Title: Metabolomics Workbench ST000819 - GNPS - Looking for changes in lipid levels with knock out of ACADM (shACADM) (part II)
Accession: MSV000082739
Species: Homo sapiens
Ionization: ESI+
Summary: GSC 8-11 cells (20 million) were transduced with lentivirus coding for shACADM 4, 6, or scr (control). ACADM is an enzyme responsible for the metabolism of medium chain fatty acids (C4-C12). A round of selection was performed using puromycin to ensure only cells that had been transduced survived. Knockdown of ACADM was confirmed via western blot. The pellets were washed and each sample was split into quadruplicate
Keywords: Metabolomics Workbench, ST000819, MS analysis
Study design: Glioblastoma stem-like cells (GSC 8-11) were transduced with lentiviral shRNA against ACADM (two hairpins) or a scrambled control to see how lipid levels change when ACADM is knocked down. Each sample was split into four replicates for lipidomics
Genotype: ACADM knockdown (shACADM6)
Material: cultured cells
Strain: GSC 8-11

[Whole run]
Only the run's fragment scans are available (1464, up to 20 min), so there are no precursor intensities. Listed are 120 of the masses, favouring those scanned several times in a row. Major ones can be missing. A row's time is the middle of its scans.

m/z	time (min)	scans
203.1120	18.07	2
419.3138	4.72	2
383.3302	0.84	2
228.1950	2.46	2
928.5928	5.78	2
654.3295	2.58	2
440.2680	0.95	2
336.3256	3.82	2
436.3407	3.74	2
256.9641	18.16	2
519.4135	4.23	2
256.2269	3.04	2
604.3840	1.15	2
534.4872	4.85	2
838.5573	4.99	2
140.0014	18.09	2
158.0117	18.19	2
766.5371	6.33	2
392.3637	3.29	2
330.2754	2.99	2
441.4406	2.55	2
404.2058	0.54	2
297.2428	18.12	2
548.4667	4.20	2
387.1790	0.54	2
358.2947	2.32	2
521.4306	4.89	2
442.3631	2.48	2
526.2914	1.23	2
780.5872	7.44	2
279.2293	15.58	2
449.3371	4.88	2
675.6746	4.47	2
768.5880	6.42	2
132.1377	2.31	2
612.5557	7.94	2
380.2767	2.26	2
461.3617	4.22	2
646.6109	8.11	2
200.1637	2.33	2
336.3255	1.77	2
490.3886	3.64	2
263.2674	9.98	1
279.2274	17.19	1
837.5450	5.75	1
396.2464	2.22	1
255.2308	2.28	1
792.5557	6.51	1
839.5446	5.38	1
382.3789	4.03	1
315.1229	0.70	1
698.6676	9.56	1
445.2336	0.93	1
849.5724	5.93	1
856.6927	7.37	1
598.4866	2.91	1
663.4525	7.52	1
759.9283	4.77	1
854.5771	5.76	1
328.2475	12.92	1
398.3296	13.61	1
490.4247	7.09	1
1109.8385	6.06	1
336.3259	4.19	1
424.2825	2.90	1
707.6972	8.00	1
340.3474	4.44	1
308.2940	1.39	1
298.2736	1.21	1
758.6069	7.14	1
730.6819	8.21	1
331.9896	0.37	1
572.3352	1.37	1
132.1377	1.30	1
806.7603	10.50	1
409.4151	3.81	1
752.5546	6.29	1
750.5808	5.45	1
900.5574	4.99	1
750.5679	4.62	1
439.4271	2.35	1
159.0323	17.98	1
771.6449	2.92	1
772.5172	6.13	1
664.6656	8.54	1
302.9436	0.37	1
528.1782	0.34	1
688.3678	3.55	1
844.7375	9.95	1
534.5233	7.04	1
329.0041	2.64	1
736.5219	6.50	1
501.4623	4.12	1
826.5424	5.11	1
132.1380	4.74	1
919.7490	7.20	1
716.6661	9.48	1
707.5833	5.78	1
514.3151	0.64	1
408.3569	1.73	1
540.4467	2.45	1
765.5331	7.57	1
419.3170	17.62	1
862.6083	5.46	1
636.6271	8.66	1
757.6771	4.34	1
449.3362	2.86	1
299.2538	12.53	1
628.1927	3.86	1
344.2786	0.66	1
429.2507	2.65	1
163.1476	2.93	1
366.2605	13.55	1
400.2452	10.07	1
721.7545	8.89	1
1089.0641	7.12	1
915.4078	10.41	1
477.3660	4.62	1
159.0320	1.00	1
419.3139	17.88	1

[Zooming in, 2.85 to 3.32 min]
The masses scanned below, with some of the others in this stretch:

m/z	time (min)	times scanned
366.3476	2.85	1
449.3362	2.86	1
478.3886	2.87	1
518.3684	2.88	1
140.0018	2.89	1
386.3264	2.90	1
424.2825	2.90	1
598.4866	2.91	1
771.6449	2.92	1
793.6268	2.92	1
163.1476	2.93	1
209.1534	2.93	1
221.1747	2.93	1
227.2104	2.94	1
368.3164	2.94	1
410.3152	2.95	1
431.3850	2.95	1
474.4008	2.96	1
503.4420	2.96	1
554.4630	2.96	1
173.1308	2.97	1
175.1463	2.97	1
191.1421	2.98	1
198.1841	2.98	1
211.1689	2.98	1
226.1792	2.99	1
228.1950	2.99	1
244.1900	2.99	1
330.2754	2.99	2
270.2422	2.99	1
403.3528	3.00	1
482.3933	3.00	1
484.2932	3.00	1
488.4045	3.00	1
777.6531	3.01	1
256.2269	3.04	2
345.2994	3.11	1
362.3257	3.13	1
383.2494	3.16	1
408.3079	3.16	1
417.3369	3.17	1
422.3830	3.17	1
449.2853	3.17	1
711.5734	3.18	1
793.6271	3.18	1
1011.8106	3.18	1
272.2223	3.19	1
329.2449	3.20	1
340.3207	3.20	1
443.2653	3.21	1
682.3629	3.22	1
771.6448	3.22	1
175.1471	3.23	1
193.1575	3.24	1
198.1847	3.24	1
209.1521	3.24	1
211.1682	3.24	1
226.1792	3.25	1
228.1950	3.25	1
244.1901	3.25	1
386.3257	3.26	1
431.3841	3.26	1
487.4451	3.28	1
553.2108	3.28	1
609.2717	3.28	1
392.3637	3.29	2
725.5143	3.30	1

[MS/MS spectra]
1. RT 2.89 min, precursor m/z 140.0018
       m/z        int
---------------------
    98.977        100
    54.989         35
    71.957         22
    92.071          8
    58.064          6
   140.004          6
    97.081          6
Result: Likely inorganic or metal-containing ion.

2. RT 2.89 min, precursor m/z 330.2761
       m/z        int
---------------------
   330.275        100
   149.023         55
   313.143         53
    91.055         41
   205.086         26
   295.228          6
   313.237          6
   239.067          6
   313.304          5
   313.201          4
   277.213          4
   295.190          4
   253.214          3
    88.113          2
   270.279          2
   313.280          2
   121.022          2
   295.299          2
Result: Composition C20H37NNaO+; not identified further. This ion alone may not settle the call.

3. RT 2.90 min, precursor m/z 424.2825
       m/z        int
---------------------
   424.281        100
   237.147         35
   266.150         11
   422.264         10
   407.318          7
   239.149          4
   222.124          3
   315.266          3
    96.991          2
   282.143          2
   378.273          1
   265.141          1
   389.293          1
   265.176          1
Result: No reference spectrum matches. Ranked ion formulas (unconfirmed): C20H43NO6P+ 0.32.

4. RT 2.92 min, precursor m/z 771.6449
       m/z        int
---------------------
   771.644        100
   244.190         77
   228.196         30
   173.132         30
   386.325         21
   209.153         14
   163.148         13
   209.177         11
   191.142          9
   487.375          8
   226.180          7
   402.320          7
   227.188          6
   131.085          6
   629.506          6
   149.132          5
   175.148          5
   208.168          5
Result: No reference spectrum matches. No confident formula. By mass alone: 173.132 C13H17+, 163.148 C12H19+, 149.132 C11H17+, 131.085 C10H11+.

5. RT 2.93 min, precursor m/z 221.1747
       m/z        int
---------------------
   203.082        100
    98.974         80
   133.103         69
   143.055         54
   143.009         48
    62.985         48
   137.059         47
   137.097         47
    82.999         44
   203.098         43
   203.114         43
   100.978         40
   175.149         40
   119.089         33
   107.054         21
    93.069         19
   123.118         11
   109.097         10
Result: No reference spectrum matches. No confident formula.

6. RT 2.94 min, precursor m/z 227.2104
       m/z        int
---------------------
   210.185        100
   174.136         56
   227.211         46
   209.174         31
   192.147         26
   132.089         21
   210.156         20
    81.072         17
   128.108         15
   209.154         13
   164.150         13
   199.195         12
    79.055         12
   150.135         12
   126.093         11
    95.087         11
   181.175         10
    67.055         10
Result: Ion C13H27N2O+, likely [M+H]+ of C13H26N2O; structure open.

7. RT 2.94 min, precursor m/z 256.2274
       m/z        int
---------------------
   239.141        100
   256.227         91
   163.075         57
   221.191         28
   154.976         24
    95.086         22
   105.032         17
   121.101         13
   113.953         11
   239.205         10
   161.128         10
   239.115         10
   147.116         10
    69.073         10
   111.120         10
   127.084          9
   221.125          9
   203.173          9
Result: Ion formula probably C15H30NO2+.

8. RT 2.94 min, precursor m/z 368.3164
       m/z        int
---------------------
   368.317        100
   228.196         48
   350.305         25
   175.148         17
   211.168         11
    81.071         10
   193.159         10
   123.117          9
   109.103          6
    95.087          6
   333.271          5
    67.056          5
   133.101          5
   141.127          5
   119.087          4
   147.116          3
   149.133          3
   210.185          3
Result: Composition C22H42NO3+; not identified further.
Annotated peaks: 368.317 = C22H42NO3+ precursor | 350.305 = C22H40NO2+ loss of H2O | 228.196 = C13H26NO2+ | 211.168 = C13H23O2+ | 210.185 = C13H24NO+ | 193.159 = C13H21O+ | 175.148 = C13H19+ | 149.133 = C11H17+ | 147.116 = C11H15+ | 141.127 = C9H17O+ | 133.101 = C10H13+ | 123.117 = C9H15+

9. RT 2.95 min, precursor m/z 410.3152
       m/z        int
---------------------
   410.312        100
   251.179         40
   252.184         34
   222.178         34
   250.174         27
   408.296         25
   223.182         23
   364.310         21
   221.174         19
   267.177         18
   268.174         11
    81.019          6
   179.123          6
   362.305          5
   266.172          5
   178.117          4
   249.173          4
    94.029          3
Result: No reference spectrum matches. No confident formula. Precursor loses CH2O2 to 364.310.

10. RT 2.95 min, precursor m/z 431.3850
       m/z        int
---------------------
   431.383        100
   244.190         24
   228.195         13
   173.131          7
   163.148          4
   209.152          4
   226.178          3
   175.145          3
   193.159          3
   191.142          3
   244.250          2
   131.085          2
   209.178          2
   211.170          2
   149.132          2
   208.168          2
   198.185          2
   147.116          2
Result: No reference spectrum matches. Ranked ion formulas (unconfirmed): C24H51N2O4+ 0.13. By mass alone: 163.148 C12H19+, 149.132 C11H17+, 147.116 C11H15+.

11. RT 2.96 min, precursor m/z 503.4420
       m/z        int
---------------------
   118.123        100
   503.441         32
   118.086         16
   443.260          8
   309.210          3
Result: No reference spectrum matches. No confident formula. By mass alone: 118.123 C6H16NO+, 118.086 C5H12NO2+.

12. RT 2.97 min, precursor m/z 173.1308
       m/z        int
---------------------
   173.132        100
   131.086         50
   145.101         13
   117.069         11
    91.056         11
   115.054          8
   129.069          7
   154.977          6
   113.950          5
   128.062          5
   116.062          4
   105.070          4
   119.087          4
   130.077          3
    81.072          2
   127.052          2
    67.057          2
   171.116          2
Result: Composition C13H17+; not identified further.
Annotated peaks: 173.132 = C13H17+ precursor | 145.101 = C11H13+ loss of C2H4 | 131.086 = C10H11+ loss of C3H6 | 129.069 = C10H9+ loss of C3H8 | 117.069 = C9H9+ loss of C4H8 | 115.054 = C9H7+ loss of C4H10 | 105.070 = C8H9+ loss of C5H8

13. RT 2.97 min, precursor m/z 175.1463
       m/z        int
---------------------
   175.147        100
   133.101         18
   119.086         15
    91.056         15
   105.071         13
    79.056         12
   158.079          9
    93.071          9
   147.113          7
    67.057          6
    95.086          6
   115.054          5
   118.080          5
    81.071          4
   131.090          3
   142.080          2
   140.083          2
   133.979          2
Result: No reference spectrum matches. No confident formula. By mass alone: 95.086 C7H11+.

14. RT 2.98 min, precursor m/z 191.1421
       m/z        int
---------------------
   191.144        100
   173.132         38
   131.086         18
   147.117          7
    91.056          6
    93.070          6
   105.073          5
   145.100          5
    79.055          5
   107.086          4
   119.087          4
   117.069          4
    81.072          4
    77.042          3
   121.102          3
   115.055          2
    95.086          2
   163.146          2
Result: Composition C13H19O+; not identified further.
Annotated peaks: 191.144 = C13H19O+ precursor | 173.132 = C13H17+ loss of H2O | 147.117 = C11H15+ loss of C2H4O | 145.100 = C11H13+ loss of C2H6O | 131.086 = C10H11+ loss of C3H8O | 121.102 = C9H13+ loss of C4H6O | 117.069 = C9H9+ loss of C4H10O | 107.086 = C8H11+ loss of C5H8O | 95.086 = C7H11+ loss of C6H8O | 93.070 = C7H9+ loss of C6H10O

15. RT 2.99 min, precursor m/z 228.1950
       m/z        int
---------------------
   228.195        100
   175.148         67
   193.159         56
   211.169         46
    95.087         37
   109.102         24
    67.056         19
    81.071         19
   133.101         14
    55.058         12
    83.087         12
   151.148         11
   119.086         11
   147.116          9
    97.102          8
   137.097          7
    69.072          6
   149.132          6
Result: Composition C13H26NO2+; not identified further. Likely class: Fatty Acyls.
Annotated peaks: 228.195 = C13H26NO2+ precursor | 211.169 = C13H23O2+ loss of NH3 | 193.159 = C13H21O+ loss of H2O + NH3 | 175.148 = C13H19+ loss of 2 H2O + NH3 | 151.148 = C11H19+ loss of C2H7NO2 | 149.132 = C11H17+ | 147.116 = C11H15+ | 133.101 = C10H13+ | 119.086 = C9H11+ | 109.102 = C8H13+

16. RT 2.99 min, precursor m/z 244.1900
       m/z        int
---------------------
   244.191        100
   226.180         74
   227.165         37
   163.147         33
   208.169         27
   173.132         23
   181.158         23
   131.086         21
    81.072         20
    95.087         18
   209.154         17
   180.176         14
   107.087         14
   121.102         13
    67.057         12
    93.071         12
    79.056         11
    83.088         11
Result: Ion C13H26NO3+, likely [M+H]+ of C13H25NO3; structure open.
Annotated peaks: 244.191 = C13H26NO3+ precursor | 227.165 = C13H23O3+ loss of NH3 | 226.180 = C13H24NO2+ loss of H2O | 209.154 = C13H21O2+ loss of H2O + NH3 | 208.169 = C13H22NO+ loss of 2 H2O | 181.158 = C12H21O+ loss of CH5NO2 | 173.132 = C13H17+ | 163.147 = C12H19+ | 131.086 = C10H11+ | 121.102 = C9H13+
Chance of each structure for C13H25NO3 [M+H]+: 13-amino-13-oxotridecanoic acid, NC(=O)CCCCCCCCCCCC(=O)O (in silico): 0.19 | something else: 0.81

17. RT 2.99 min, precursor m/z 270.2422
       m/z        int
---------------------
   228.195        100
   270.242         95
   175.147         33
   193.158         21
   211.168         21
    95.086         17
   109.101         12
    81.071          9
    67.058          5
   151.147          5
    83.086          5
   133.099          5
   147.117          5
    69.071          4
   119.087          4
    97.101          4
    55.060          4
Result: Composition C16H32NO2+; not identified further.
Annotated peaks: 270.242 = C16H32NO2+ precursor | 228.195 = C13H26NO2+ loss of C3H6 | 211.168 = C13H23O2+ loss of C3H9N | 193.158 = C13H21O+ | 175.147 = C13H19+ | 147.117 = C11H15+ | 109.101 = C8H13+ | 95.086 = C7H11+ | 83.086 = C6H11+ | 69.071 = C5H9+

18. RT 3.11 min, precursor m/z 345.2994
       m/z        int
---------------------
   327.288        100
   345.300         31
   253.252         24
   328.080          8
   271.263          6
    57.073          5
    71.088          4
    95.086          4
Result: Composition C20H41O4+; not identified further.
Annotated peaks: 345.300 = C20H41O4+ precursor | 327.288 = C20H39O3+ loss of H2O | 271.263 = C17H35O2+ loss of C3H6O2 | 253.252 = C17H33O+ loss of C3H8O3

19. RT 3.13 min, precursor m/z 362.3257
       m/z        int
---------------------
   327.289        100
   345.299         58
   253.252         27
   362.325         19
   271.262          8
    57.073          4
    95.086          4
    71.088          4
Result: Probably MG 17:0, C20H40O4, as [M+NH4]+.
Annotated peaks: 362.325 = C20H44NO4+ precursor | 345.299 = C20H41O4+ loss of NH3 | 327.289 = C20H39O3+ loss of H2O + NH3 | 271.262 = C17H35O2+ loss of C3H9NO2 | 253.252 = C17H33O+ | 95.086 = C7H11+

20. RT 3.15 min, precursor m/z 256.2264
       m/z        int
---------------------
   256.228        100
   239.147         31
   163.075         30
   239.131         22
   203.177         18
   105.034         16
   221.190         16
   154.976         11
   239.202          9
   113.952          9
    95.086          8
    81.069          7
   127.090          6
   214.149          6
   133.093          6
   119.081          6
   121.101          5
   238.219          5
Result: Ion formula probably C15H30NO2+.

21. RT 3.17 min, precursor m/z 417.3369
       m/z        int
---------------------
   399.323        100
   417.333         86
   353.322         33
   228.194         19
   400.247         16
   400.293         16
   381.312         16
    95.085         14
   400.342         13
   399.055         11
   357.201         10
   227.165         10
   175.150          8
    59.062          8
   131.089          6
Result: Ion formula probably C27H45O3+.
Annotated peaks: 417.333 = C27H45O3+ precursor | 399.323 = C27H43O2+ loss of H2O | 381.312 = C27H41O+ loss of 2 H2O | 353.322 = C26H41+ loss of CH2O2 + H2O | 227.165 = C13H23O3+ | 95.085 = C7H11+
Chance of each structure for C27H44O3 [M+H]+: 7-keto-25-hydroxycholesterol, CC(CCCC(C)(C)O)C1CCC2C3C(=O)C=C4CC(O)CCC4(C)C3CCC12C: 0.13 | (5alpha)-3-oxocholestan-26-oic acid, CC(CCCC(C)C1CCC2C3CCC4CC(=O)CCC4(C)C3CCC12C)C(=O)O: 0.05 | 2,22,25-trideoxyecdysone, CC(C)CCCC(C)C1CCC2(O)C3=CC(=O)C4CC(O)CCC4(C)C3CCC12C: 0.04 | something else: 0.78

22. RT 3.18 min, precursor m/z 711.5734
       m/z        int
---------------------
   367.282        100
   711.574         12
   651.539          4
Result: Appears at about the same time as scan 19, and together they fit one molecule, C20H40O4, as [M+NH4]+ there and [2M+Na]+ here. Probably MG 17:0, C20H40O4, as [2M+Na]+. This ion alone may not settle the call.

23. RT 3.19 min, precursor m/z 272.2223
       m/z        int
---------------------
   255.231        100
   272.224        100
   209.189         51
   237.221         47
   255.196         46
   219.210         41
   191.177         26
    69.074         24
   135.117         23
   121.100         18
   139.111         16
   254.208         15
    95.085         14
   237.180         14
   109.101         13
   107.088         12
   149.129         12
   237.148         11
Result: Ion formula probably C15H30NO3+.

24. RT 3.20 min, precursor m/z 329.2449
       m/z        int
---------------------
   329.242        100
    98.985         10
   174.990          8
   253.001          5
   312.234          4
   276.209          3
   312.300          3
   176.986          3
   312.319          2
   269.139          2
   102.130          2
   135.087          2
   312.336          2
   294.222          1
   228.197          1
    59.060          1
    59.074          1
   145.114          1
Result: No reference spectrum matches. No confident formula. By mass alone: 59.060 C2H7N2+.

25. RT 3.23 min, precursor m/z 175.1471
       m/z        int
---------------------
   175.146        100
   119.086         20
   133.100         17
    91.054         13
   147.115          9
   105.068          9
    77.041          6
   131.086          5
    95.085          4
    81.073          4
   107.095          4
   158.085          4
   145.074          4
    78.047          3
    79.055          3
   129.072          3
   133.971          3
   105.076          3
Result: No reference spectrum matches. Ranked ion formulas (unconfirmed): C13H19+ 0.58. If C13H19+: peaks explained: 133.100 C10H13+, 131.086 C10H11+, 119.086 C9H11+, 95.085 C7H11+, 91.054 C7H7+, 79.055 C6H7+. Precursor loses C2H4 to 147.115, C3H6 to 133.100, C4H8 to 119.086.

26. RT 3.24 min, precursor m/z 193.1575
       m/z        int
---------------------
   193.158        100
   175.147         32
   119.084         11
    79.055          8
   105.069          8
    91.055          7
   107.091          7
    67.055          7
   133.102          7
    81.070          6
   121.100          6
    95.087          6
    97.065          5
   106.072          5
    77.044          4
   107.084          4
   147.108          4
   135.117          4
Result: Composition C13H21O+; not identified further. May be an in-source fragment.
Annotated peaks: 193.158 = C13H21O+ precursor | 175.147 = C13H19+ loss of H2O | 135.117 = C10H15+ loss of C3H6O | 133.102 = C10H13+ loss of C3H8O | 121.100 = C9H13+ loss of C4H8O | 107.084 = C8H11+ loss of C5H10O | 105.069 = C8H9+ loss of C5H12O | 97.065 = C6H9O+ loss of C7H12 | 91.055 = C7H7+ | 81.070 = C6H9+ | 79.055 = C6H7+ | 67.055 = C5H7+

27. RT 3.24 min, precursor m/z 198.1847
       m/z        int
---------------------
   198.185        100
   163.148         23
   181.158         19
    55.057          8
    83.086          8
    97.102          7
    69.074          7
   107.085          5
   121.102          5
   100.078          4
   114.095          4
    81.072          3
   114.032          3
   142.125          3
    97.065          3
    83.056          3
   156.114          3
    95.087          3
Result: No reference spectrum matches. No confident formula. Precursor loses NH3 to 181.158, H2O + NH3 to 163.148. By mass alone: 97.102 C7H13+, 83.086 C6H11+.

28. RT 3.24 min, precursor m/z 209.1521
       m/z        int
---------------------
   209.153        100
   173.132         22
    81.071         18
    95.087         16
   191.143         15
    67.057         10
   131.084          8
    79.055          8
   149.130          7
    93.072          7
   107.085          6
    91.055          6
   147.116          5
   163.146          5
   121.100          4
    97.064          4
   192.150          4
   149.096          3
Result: Composition C13H21O2+; not identified further. A better scan would help confirm this.

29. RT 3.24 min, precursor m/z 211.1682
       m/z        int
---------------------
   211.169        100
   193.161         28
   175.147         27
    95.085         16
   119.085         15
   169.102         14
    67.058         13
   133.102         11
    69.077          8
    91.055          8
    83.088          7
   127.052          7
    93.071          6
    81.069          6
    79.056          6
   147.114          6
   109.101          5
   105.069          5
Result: Composition C13H23O2+; not identified further. This ion alone may not settle the call.

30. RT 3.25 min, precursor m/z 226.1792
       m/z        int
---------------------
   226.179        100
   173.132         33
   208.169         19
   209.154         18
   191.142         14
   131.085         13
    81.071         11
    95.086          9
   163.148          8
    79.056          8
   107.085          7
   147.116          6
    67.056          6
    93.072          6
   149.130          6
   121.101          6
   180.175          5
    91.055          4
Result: Composition C13H24NO2+; not identified further.
Annotated peaks: 226.179 = C13H24NO2+ precursor | 209.154 = C13H21O2+ loss of NH3 | 208.169 = C13H22NO+ loss of H2O | 191.142 = C13H19O+ loss of H2O + NH3 | 180.175 = C12H22N+ loss of CH2O2 | 173.132 = C13H17+ loss of 2 H2O + NH3 | 163.148 = C12H19+ loss of CH5NO2 | 147.116 = C11H15+ | 131.085 = C10H11+ | 121.101 = C9H13+ | 107.085 = C8H11+ | 95.086 = C7H11+ | 91.055 = C7H7+

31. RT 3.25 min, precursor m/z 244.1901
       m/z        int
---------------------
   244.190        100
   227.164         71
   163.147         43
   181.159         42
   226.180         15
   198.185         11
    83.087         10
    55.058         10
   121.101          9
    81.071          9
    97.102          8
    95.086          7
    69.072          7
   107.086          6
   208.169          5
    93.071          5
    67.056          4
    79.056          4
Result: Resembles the [M+H]+ spectrum of Brassylic acid (O=C(O)CCCCCCCCCCCC(=O)O, m/z 245.1747); the precursor differs by +HN -O. Likely C13H25NO3, observed as [M+H]+. The link is tentative.
Annotated peaks: 244.190 = C13H26NO3+ precursor | 227.164 = C13H23O3+ loss of NH3 | 226.180 = C13H24NO2+ loss of H2O | 208.169 = C13H22NO+ loss of 2 H2O | 198.185 = C12H24NO+ loss of CH2O2 | 181.159 = C12H21O+ loss of CH5NO2 | 163.147 = C12H19+ | 121.101 = C9H13+ | 107.086 = C8H11+ | 97.102 = C7H13+ | 95.086 = C7H11+ | 93.071 = C7H9+

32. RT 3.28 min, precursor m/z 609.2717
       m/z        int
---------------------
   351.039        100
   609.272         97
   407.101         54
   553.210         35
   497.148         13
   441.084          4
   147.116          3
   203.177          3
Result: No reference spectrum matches. Ranked ion formulas (unconfirmed): C27H45O15+ 0.33. Precursor loses C4H8 to 553.210.

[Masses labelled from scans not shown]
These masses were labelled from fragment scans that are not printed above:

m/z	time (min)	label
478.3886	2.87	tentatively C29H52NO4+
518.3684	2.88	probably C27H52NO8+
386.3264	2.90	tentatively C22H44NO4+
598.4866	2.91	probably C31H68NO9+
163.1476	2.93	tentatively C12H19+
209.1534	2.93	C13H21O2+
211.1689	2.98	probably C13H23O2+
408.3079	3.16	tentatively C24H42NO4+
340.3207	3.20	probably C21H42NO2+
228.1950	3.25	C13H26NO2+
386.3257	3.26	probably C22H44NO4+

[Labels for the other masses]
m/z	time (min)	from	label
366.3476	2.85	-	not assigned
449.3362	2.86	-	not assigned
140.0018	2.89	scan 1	probably an inorganic or metal-containing ion
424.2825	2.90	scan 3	not assigned
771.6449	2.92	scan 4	not assigned
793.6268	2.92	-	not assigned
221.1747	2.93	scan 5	not assigned
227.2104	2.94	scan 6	probably C13H26N2O [M+H]+
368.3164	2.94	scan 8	C22H42NO3+
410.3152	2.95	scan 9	not assigned
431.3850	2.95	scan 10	not assigned
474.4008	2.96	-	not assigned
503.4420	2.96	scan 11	not assigned
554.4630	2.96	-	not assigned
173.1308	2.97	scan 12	C13H17+
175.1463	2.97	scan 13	not assigned
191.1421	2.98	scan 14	C13H19O+
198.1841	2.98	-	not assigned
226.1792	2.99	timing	probably [M+H-H2O]+ of the molecule that gives 244.1900 (C13H25NO3)
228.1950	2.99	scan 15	C13H26NO2+
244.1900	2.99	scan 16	probably C13H25NO3 [M+H]+
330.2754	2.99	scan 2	probably C20H37NNaO+
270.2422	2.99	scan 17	C16H32NO2+
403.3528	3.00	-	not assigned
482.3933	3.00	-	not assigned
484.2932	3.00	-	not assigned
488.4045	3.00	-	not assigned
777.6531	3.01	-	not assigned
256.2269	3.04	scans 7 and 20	tentatively C15H30NO2+
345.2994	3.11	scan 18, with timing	probably [M+H]+ of the molecule that gives 362.3257 (likely MG 17:0)
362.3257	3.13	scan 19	likely MG 17:0, C20H40O4 [M+NH4]+
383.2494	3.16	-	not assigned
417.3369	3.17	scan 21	tentatively C27H45O3+
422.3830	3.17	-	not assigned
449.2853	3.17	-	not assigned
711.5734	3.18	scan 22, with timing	probably [2M+Na]+ of the molecule that gives 362.3257 (likely MG 17:0)
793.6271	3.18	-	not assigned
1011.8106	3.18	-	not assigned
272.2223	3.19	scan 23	tentatively C15H30NO3+
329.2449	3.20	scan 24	not assigned
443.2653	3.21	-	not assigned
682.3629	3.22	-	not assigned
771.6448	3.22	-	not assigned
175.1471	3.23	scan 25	not assigned
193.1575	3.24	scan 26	C13H21O+
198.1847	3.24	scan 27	not assigned
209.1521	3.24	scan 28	probably C13H21O2+
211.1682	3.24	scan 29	probably C13H23O2+
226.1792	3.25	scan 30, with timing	probably [M+H-H2O]+ of the molecule that gives 244.1901 (C13H25NO3)
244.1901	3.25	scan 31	probably C13H25NO3 [M+H]+
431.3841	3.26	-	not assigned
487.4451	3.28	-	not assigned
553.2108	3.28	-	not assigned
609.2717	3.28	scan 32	not assigned
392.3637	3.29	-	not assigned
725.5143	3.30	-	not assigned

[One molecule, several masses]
- At 2.99 min, 2 masses probably come from one molecule, C13H25NO3: 244.1900 [M+H]+ and 226.1792 [M+H-H2O]+.
- At 3.13 min, 3 masses probably come from one molecule, likely MG 17:0 (C20H40O4): 362.3257 [M+NH4]+, 345.2994 [M+H]+ and 711.5734 [2M+Na]+.
- At 3.25 min, 2 masses probably come from one molecule, C13H25NO3: 244.1901 [M+H]+ and 226.1792 [M+H-H2O]+.